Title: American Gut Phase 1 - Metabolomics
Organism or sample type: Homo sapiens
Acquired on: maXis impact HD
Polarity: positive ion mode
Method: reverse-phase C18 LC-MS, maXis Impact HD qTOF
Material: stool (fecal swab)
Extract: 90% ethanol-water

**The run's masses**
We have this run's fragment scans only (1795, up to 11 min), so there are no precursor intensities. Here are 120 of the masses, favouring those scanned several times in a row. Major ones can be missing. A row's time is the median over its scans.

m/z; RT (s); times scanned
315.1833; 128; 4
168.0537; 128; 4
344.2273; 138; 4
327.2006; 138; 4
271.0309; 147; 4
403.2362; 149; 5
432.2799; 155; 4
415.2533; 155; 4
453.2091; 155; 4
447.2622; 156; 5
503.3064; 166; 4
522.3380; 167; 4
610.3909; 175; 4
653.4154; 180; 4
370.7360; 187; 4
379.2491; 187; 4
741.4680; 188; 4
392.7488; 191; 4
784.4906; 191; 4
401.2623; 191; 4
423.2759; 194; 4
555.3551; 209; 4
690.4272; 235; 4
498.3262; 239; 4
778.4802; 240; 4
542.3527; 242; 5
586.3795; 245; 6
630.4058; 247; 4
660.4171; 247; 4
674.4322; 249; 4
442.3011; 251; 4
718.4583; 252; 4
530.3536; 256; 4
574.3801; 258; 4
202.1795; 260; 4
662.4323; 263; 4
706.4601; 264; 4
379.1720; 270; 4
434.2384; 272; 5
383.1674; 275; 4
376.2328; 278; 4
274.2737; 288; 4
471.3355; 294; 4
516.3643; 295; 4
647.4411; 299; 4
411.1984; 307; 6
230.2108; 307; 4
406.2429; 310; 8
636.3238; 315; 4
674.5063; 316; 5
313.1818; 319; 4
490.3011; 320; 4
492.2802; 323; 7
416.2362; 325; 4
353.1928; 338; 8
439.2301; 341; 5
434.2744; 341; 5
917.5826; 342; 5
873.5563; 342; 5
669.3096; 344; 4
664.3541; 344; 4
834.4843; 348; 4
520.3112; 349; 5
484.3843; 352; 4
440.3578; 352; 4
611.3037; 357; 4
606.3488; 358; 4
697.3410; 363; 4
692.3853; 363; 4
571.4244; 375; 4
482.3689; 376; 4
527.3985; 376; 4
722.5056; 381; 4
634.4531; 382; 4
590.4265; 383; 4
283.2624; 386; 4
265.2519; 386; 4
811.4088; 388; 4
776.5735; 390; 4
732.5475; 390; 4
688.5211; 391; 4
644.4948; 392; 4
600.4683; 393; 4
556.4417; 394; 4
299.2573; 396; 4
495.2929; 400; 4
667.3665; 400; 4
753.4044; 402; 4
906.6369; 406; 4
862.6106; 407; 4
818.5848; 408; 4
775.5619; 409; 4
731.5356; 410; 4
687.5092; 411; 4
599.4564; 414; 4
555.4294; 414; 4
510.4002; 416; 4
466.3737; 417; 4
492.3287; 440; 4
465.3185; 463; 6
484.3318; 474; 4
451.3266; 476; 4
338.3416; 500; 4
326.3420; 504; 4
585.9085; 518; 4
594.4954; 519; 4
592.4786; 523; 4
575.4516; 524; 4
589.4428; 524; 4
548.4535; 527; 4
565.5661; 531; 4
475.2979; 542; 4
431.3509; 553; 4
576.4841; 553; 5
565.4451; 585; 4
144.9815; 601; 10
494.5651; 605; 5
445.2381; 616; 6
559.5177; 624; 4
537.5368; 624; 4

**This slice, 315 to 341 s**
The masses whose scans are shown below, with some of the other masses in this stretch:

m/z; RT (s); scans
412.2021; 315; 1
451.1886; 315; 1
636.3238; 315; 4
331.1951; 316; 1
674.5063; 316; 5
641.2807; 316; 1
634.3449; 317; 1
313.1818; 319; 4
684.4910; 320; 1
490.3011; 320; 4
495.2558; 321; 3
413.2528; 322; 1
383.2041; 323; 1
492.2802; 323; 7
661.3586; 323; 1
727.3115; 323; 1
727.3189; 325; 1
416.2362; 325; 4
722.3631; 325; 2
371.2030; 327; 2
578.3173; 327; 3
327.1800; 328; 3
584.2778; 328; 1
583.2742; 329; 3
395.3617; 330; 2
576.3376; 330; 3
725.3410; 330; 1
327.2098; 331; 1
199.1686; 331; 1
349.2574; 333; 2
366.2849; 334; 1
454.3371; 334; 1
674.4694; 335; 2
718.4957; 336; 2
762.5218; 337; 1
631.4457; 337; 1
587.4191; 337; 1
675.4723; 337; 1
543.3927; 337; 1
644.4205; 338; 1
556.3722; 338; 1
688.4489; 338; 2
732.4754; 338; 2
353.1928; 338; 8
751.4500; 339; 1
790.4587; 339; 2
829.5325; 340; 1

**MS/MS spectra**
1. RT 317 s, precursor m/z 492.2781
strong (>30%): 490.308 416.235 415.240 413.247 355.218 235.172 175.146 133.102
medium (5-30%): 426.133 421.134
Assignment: The ion is C23H42NO10+. This scan alone may not settle the call.

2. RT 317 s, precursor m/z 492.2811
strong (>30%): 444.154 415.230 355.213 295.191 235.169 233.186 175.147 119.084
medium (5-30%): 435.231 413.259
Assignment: The ion is C23H42NO10+. (p = 0.94).
Fragment ions: 415.230 C21H35O8+; 355.213 C22H29NO3+•; 295.191 C17H27O4+; 235.169 C15H23O2+; 119.084 C9H11+

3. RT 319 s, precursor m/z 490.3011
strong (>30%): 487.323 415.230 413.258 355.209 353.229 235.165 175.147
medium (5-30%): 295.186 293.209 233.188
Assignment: C24H44NO9+; most likely C24H40O9 as [M+NH4]+. No structure assigned.

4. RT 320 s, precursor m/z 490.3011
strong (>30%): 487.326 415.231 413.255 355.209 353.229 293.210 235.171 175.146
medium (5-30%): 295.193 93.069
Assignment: Ion formula probably C24H44NO9+. This scan alone may not settle the call.

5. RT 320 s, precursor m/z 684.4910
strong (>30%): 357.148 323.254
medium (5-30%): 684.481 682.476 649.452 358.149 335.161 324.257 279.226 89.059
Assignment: Neutral losses: H2O + NH3 to 649.452. Small ions: 89.059 C4H9O2+. Often a marker: 89.059 (polyethylene glycol unit); isomers are possible.

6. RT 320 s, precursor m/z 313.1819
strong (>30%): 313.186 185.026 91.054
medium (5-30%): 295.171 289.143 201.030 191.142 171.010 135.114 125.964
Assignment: Neutral losses: H2O to 295.171. Small ions: 91.054 C7H7+. Often a marker: 91.054 (benzyl or tropylium); isomers are possible. Candidate ion formulas, none certain: C17H29O3S+, score 0.18.

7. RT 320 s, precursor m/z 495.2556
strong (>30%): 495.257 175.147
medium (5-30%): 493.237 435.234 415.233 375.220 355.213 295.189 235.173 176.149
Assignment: Appears at about the same time as scan 3, and the two masses fit one molecule, C24H40O9, as [M+NH4]+ there and [M+Na]+ here. So this ion is probably C24H40NaO9+.
Fragment ions: 495.257 C24H40NaO9+ (precursor); 435.234 C22H36NaO7+; 415.233 C21H35O8+; 355.213 C19H31O6+; 175.147 C13H19+

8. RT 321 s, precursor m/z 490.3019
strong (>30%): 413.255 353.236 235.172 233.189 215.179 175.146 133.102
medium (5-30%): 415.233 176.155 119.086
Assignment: Ion formula probably C24H44NO9+. This scan alone may not settle the call.

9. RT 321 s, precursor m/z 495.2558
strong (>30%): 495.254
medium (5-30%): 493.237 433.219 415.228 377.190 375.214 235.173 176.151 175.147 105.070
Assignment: Appears at about the same time as scan 3, and the two masses fit one molecule, C24H40O9, as [M+NH4]+ there and [M+Na]+ here. So this ion is probably C24H40NaO9+.

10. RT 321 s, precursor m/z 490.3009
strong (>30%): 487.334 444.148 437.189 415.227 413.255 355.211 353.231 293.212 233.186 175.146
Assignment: Ion formula probably C24H44NO9+. This scan alone may not settle the call. Some main peaks are unassigned, so the spectrum may be mixed.

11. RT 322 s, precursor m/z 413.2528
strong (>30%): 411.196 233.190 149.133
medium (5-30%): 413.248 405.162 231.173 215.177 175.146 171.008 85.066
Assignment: Ion formula probably C22H37O7+.

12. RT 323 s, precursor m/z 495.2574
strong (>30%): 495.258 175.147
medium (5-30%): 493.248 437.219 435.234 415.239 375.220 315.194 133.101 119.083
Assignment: Elutes with scan 3, and together they fit one molecule, C24H40O9, as [M+NH4]+ there and [M+Na]+ here. The ion is then C24H40NaO9+.
Fragment ions: 495.258 C24H40NaO9+ (precursor); 435.234 C22H36NaO7+; 315.194 C18H28NaO3+; 175.147 C13H19+; 133.101 C10H13+

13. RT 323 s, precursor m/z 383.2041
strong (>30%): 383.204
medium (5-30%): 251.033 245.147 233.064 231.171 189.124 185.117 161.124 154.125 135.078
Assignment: Ion formula probably C18H32NaO7+. This scan alone may not settle the call.

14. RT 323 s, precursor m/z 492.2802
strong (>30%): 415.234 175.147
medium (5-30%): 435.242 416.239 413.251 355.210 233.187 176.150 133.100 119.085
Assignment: C23H42NO10+; most likely C23H38O10 as [M+NH4]+. No structure assigned. (p = 0.82). Likely class: Carboxylic acids and derivatives.
Fragment ions: 415.234 C21H35O8+; 413.251 C22H37O7+; 355.210 C19H31O6+; 175.147 C13H19+; 133.100 C10H13+; 119.085 C9H11+
Ranked candidates for C23H38O10 [M+NH4]+: (4,6,7,9-tetraacetyloxy-5-propyldecan-2-yl) acetate, CCCC(C(CC(C)OC(C)=O)OC(C)=O)C(OC(C)=O)C(CC(C)OC(C)=O)OC(C)=O, p=0.09; CCCC(CC(CC(CC(CC(C)OC(C)=O)OC(C)=O)OC(C)=O)OC(C)=O)OC(C)=O (in silico), p=0.05; none of these, p=0.86

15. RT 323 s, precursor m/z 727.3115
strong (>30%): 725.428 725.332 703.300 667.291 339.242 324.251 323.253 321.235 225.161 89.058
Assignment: Ion formula probably C33H52NaO16+. This scan alone may not settle the call.

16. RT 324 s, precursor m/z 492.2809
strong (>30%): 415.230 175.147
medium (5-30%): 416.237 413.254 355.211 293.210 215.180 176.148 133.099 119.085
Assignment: C23H42NO10+; most likely C23H38O10 as [M+NH4]+. No structure assigned. (p = 0.86). Likely class: Carboxylic acids and derivatives.
Fragment ions: 415.230 C21H35O8+; 413.254 C22H37O7+; 355.211 C19H31O6+; 293.210 C18H29O3+; 175.147 C13H19+; 119.085 C9H11+
Ranked candidates for C23H38O10 [M+NH4]+: (4,6,7,9-tetraacetyloxy-5-propyldecan-2-yl) acetate, CCCC(C(CC(C)OC(C)=O)OC(C)=O)C(OC(C)=O)C(CC(C)OC(C)=O)OC(C)=O, p=0.09; CCCC(CC(CC(CC(CC(C)OC(C)=O)OC(C)=O)OC(C)=O)OC(C)=O)OC(C)=O (in silico), p=0.05; none of these, p=0.86

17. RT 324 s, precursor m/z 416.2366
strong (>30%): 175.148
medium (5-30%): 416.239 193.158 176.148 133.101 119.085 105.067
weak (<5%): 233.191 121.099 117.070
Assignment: C23H34N3O2S+; most likely C23H33N3O2S as [M+H]+. No structure assigned. (p = 0.74).
Fragment ions: 416.239 C23H34N3O2S+ (precursor); 193.158 C13H21O+; 175.148 C13H19+; 133.101 C10H13+; 119.085 C9H11+; 117.070 C9H9+
Ranked candidates for C23H33N3O2S [M+H]+: Cc1cc(C(C)(C)C)cc(C)c1CN1CCN(c2ccc(S(N)(=O)=O)cc2)CC1, p=0.53; none of these, p=0.47

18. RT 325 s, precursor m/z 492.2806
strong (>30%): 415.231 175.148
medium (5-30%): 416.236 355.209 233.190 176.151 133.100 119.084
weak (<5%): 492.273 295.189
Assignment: C23H42NO10+; most likely C23H38O10 as [M+NH4]+. No structure assigned. (p = 0.86). Likely class: Carboxylic acids and derivatives.
Fragment ions: 492.273 C23H42NO10+ (precursor); 415.231 C21H35O8+; 355.209 C19H31O6+; 295.189 C17H27O4+; 233.190 C16H25O+; 175.148 C13H19+; 119.084 C9H11+
Ranked candidates for C23H38O10 [M+NH4]+: (4,6,7,9-tetraacetyloxy-5-propyldecan-2-yl) acetate, CCCC(C(CC(C)OC(C)=O)OC(C)=O)C(OC(C)=O)C(CC(C)OC(C)=O)OC(C)=O, p=0.09; CCCC(CC(CC(CC(CC(C)OC(C)=O)OC(C)=O)OC(C)=O)OC(C)=O)OC(C)=O (in silico), p=0.05; none of these, p=0.86

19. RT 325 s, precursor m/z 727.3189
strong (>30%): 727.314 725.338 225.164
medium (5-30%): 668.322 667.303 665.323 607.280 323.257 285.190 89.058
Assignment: Ion formula probably C33H52NaO16+. This scan alone may not settle the call.

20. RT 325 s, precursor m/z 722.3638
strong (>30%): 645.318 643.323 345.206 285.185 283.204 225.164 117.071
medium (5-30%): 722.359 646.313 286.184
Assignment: Unassigned.

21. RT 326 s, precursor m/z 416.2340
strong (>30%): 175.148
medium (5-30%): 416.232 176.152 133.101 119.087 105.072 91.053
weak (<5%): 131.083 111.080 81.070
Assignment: C23H34N3O2S+; most likely C23H33N3O2S as [M+H]+. No structure assigned. (p = 0.74).
Fragment ions: 416.232 C23H34N3O2S+ (precursor); 175.148 C13H19+; 133.101 C10H13+; 111.080 C7H11O+; 105.072 C5H13S+; 81.070 C6H9+
Ranked candidates for C23H33N3O2S [M+H]+: Cc1cc(C(C)(C)C)cc(C)c1CN1CCN(c2ccc(S(N)(=O)=O)cc2)CC1, p=0.53; none of these, p=0.47

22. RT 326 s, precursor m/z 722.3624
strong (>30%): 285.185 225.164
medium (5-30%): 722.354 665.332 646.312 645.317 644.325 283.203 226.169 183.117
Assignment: Ion formula probably C33H56NO16+. Another ion of the same compound would help confirm this. (p = 0.57).
Fragment ions: 722.354 C33H56NO16+ (precursor); 644.325 C31H50NO13+; 285.185 C19H25O2+; 225.164 C17H21+; 183.117 C14H15+

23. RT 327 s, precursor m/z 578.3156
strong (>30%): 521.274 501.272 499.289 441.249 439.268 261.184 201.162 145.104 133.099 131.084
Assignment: Ion formula probably C27H48NO12+. This scan alone may not settle the call.

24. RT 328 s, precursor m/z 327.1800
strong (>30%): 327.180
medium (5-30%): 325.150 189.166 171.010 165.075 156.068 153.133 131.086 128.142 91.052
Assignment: Small ions: 131.086 C10H11+, 128.142 C8H18N+.

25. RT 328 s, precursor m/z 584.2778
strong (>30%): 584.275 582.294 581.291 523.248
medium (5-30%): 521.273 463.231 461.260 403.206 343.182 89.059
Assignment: Ion formula probably C27H44NaO12+. The selected precursor is its M+1 isotope peak.

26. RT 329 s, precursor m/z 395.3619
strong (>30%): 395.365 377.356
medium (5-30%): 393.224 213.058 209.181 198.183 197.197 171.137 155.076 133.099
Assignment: Ion formula probably C24H47N2O2+. This scan alone may not settle the call.

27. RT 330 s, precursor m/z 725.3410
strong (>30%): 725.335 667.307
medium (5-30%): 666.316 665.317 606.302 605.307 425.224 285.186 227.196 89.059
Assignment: Neutral losses: C2H4O2 to 665.317. Small ions: 89.059 C4H9O2+. Often a marker: 89.059 (polyethylene glycol unit); isomers are possible.

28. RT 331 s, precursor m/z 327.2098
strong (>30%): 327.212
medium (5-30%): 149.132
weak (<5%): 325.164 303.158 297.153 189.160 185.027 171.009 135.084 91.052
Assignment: Small ions: 149.132 C11H17+.

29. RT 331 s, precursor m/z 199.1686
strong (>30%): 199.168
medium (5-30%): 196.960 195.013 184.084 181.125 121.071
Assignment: Ion formula probably C12H23O2+. This scan alone may not settle the call.

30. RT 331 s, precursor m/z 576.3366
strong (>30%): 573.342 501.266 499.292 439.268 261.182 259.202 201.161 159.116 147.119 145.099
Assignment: Ion formula probably C28H50NO11+. Another ion of the same compound would help confirm this.

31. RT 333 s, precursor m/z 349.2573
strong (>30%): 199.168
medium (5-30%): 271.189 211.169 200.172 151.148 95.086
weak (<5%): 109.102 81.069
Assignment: [M+H]+ of C18H36O6, probably 2-[2-[2-(2-hydroxyethoxy)ethoxy]ethoxy]ethyl decanoate, CCCCCCCCCC(=O)OCCOCCOCCOCCO. (p = 0.71). Likely class: Fatty Acyls.
Fragment ions: 271.189 C15H27O4+; 199.168 C12H23O2+; 151.148 C11H19+; 109.102 C8H13+; 95.086 C7H11+
Ranked candidates for C18H36O6 [M+H]+: 2-[2-[2-(2-hydroxyethoxy)ethoxy]ethoxy]ethyl decanoate, CCCCCCCCCC(=O)OCCOCCOCCOCCO, p=0.71; none of these, p=0.29

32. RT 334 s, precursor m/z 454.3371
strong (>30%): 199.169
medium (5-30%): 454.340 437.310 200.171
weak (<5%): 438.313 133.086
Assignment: [M+NH4]+ of C22H44O8, probably CCCCCCCCCC(=O)OCCOCCOCCOCCOCCOCCO. (p = 0.77). Likely class: Fatty Acyls.
Fragment ions: 454.340 C22H48NO8+ (precursor); 437.310 C22H45O8+; 199.169 C12H23O2+
Ranked candidates for C22H44O8 [M+NH4]+: CCCCCCCCCC(=O)OCCOCCOCCOCCOCCOCCO, p=0.77; none of these, p=0.23

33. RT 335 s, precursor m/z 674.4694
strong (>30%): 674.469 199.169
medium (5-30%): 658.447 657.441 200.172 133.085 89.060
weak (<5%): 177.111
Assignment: [M+NH4]+ of C32H64O13, probably CCCCCCCCCC(=O)OCCOCCOCCOCCOCCOCCOCCOCCOCCOCCOCCO. (p = 0.76). Likely class: Fatty Acyls.
Fragment ions: 674.469 C32H68NO13+ (precursor); 657.441 C32H65O13+; 199.169 C12H23O2+; 133.085 C6H13O3+; 89.060 C4H9O2+
Ranked candidates for C32H64O13 [M+NH4]+: CCCCCCCCCC(=O)OCCOCCOCCOCCOCCOCCOCCOCCOCCOCCOCCO, p=0.76; none of these, p=0.24

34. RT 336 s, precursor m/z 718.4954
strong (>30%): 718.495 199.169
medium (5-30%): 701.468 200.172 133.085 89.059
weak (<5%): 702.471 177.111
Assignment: Tentatively CCCCCCCCCC(=O)OCCOCCOCCOCCOCCOCCOCCOCCOCCOCCOCCOCCO (C34H68O14, [M+NH4]+). (p = 0.63). Likely class: Fatty Acyls.
Fragment ions: 718.495 C34H72NO14+ (precursor); 701.468 C34H69O14+; 199.169 C12H23O2+; 133.085 C6H13O3+; 89.059 C4H9O2+
Ranked candidates for C34H68O14 [M+NH4]+: CCCCCCCCCC(=O)OCCOCCOCCOCCOCCOCCOCCOCCOCCOCCOCCOCCO, p=0.63; none of these, p=0.37

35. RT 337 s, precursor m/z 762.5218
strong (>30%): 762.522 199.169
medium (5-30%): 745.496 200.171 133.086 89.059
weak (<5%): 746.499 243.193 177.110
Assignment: [M+NH4]+ of C36H72O15, probably CCCCCCCCCC(=O)OCCOCCOCCOCCOCCOCCOCCOCCOCCOCCOCCOCCOCCO. (p = 0.73). Likely class: Fatty Acyls.
Fragment ions: 762.522 C36H76NO15+ (precursor); 745.496 C36H73O15+; 199.169 C12H23O2+; 133.086 C6H13O3+; 89.059 C4H9O2+
Ranked candidates for C36H72O15 [M+NH4]+: CCCCCCCCCC(=O)OCCOCCOCCOCCOCCOCCOCCOCCOCCOCCOCCOCCOCCO, p=0.73; none of these, p=0.27

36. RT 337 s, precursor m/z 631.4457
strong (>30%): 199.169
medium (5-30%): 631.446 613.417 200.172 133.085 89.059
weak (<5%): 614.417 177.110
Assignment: Small ions: 89.059 C4H9O2+. Candidate ion formulas, none certain: C40H59N2O4+, score 0.38.

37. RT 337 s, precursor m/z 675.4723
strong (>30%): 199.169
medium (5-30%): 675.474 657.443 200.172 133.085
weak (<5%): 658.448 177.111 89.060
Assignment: Tentatively CCCCCCCCCC(=O)OCCOCCOCCOCCOCCOCCOCCOCCOCCOCCOCCO (C32H64O13, [M+NH4]+). (p = 0.67) Likely class: Fatty Acyls. The selected precursor is its M+1 isotope peak.

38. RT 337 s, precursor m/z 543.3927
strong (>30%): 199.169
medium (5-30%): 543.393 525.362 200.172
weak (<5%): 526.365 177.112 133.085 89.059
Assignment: Ion formula probably C36H51N2O2+. Another ion of the same compound would help confirm this. (p = 0.54).
Fragment ions: 543.393 C36H51N2O2+ (precursor); 525.362 C36H47NO2+•; 199.169 C12H23O2+

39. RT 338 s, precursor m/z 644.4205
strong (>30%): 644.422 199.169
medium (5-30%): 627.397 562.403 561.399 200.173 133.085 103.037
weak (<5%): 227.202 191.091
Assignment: [M+NH4]+ of C30H58O13, probably CCCCCCCCCC(=O)OCCOCCOCCOCCOCCOCCOCCOCCOCCOCC(=O)O. (p = 0.74). Likely class: Carboxylic acids and derivatives.
Fragment ions: 644.422 C30H62NO13+ (precursor); 627.397 C30H59O13+; 199.169 C12H23O2+; 133.085 C6H13O3+
Ranked candidates for C30H58O13 [M+NH4]+: CCCCCCCCCC(=O)OCCOCCOCCOCCOCCOCCOCCOCCOCCOCC(=O)O, p=0.74; none of these, p=0.26

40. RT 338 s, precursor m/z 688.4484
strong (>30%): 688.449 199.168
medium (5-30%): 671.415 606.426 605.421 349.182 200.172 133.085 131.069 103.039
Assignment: Ion formula probably C32H66NO14+. This scan alone may not settle the call. (p = 0.82).
Fragment ions: 688.449 C32H66NO14+ (precursor); 199.168 C12H23O2+; 131.069 C6H11O3+; 103.039 C4H7O3+

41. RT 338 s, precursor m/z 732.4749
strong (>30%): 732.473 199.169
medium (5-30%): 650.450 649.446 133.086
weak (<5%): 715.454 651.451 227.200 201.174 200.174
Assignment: Tentatively CCCCCCCCCC(=O)OCCOCCOCCOCCOCCOCCOCCOCCOCCOCCOCCOCC(=O)O (C34H66O15, [M+NH4]+). (p = 0.50). Likely class: Carboxylic acids and derivatives. This scan alone may not settle the call.
Fragment ions: 732.473 C34H70NO15+ (precursor); 227.200 C14H27O2+; 199.169 C12H23O2+; 133.086 C6H13O3+
Ranked candidates for C34H66O15 [M+NH4]+: CCCCCCCCCC(=O)OCCOCCOCCOCCOCCOCCOCCOCCOCCOCCOCCOCC(=O)O, p=0.50; CCCCCCCCCC(=O)OCCOC(=O)COCCOCCOCCOCCOCCOCCOCCOCCOCCOCCO (in silico), p=0.05; none of these, p=0.45

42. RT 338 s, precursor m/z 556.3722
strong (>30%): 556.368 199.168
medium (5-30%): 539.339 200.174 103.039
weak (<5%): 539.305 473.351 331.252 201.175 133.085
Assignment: [M+NH4]+ of C26H50O11, probably CCCCCCCCCC(=O)OCCOCCOCCOCCOCCOCCOCCOCC(=O)O. (p = 0.76). Likely class: Carboxylic acids and derivatives.
Fragment ions: 556.368 C26H54NO11+ (precursor); 539.339 C26H51O11+; 199.168 C12H23O2+; 103.039 C4H7O3+
Ranked candidates for C26H50O11 [M+NH4]+: CCCCCCCCCC(=O)OCCOCCOCCOCCOCCOCCOCCOCC(=O)O, p=0.76; none of these, p=0.24

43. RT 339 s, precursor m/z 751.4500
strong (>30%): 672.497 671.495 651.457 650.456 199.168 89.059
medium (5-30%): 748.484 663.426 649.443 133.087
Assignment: Small ions: 89.059 C4H9O2+. Often a marker: 89.059 (polyethylene glycol unit); isomers are possible.

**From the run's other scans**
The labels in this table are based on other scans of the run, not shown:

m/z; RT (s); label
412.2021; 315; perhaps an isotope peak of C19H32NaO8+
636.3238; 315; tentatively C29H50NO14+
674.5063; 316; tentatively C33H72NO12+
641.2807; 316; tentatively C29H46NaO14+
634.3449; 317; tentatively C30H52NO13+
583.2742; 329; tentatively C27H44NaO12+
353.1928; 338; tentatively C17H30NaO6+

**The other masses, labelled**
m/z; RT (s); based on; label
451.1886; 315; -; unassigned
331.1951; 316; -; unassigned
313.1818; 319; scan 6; unassigned
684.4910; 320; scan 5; unassigned
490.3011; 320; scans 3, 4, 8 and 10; probably C24H40O9 [M+NH4]+
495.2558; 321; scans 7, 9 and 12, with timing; probably [M+Na]+ of the molecule that gives 490.3011 (C24H40O9)
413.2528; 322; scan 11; tentatively C22H37O7+
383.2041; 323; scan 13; tentatively C18H32NaO7+
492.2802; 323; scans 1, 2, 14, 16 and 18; probably C23H38O10 [M+NH4]+
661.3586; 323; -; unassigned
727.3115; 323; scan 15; tentatively C33H52NaO16+
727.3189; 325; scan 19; tentatively C33H52NaO16+
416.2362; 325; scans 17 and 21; probably C23H33N3O2S [M+H]+
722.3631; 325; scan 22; tentatively C33H56NO16+
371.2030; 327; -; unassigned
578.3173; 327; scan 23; tentatively C27H48NO12+
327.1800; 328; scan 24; unassigned
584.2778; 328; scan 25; perhaps an isotope peak of C27H44NaO12+
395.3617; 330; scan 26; tentatively C24H47N2O2+
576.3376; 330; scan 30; tentatively C28H50NO11+
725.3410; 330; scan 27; unassigned
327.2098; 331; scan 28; unassigned
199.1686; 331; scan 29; tentatively C12H23O2+
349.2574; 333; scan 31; likely 2-[2-[2-(2-hydroxyethoxy)ethoxy]ethoxy]ethyl decanoate, C18H36O6 [M+H]+, usually a lab contaminant
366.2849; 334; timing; probably [M+NH4]+ of the molecule that gives 349.2574 (C18H36O6), usually a lab contaminant
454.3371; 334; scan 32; likely CCCCCCCCCC(=O)OCCOCCOCCOCCOCCOCCO, C22H44O8 [M+NH4]+, usually a lab contaminant
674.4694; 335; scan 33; likely CCCCCCCCCC(=O)OCCOCCOCCOCCOCCOCCOCCOCCOCCOCCOCCO, C32H64O13 [M+NH4]+, usually a lab contaminant
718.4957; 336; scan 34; tentatively CCCCCCCCCC(=O)OCCOCCOCCOCCOCCOCCOCCOCCOCCOCCOCCOCCO, C34H68O14 [M+NH4]+, usually a lab contaminant
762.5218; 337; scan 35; likely CCCCCCCCCC(=O)OCCOCCOCCOCCOCCOCCOCCOCCOCCOCCOCCOCCOCCO, C36H72O15 [M+NH4]+, usually a lab contaminant
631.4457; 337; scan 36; unassigned
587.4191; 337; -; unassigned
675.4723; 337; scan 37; perhaps an isotope peak of C32H68NO13+
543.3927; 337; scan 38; tentatively C36H51N2O2+
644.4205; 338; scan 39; likely CCCCCCCCCC(=O)OCCOCCOCCOCCOCCOCCOCCOCCOCCOCC(=O)O, C30H58O13 [M+NH4]+, usually a lab contaminant
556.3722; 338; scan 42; likely CCCCCCCCCC(=O)OCCOCCOCCOCCOCCOCCOCCOCC(=O)O, C26H50O11 [M+NH4]+, usually a lab contaminant
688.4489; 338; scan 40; tentatively C32H66NO14+
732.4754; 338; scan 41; tentatively CCCCCCCCCC(=O)OCCOCCOCCOCCOCCOCCOCCOCCOCCOCCOCCOCC(=O)O, C34H66O15 [M+NH4]+, usually a lab contaminant
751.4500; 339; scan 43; unassigned
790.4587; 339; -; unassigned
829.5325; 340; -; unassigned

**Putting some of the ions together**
- At 320 s, 2 masses probably come from one molecule, C24H40O9: 490.3011 [M+NH4]+ and 495.2558 [M+Na]+.
- At 333 s, 2 masses probably come from one molecule, likely 2-[2-[2-(2-hydroxyethoxy)ethoxy]ethoxy]ethyl decanoate (C18H36O6), usually a lab contaminant: 349.2574 [M+H]+ and 366.2849 [M+NH4]+.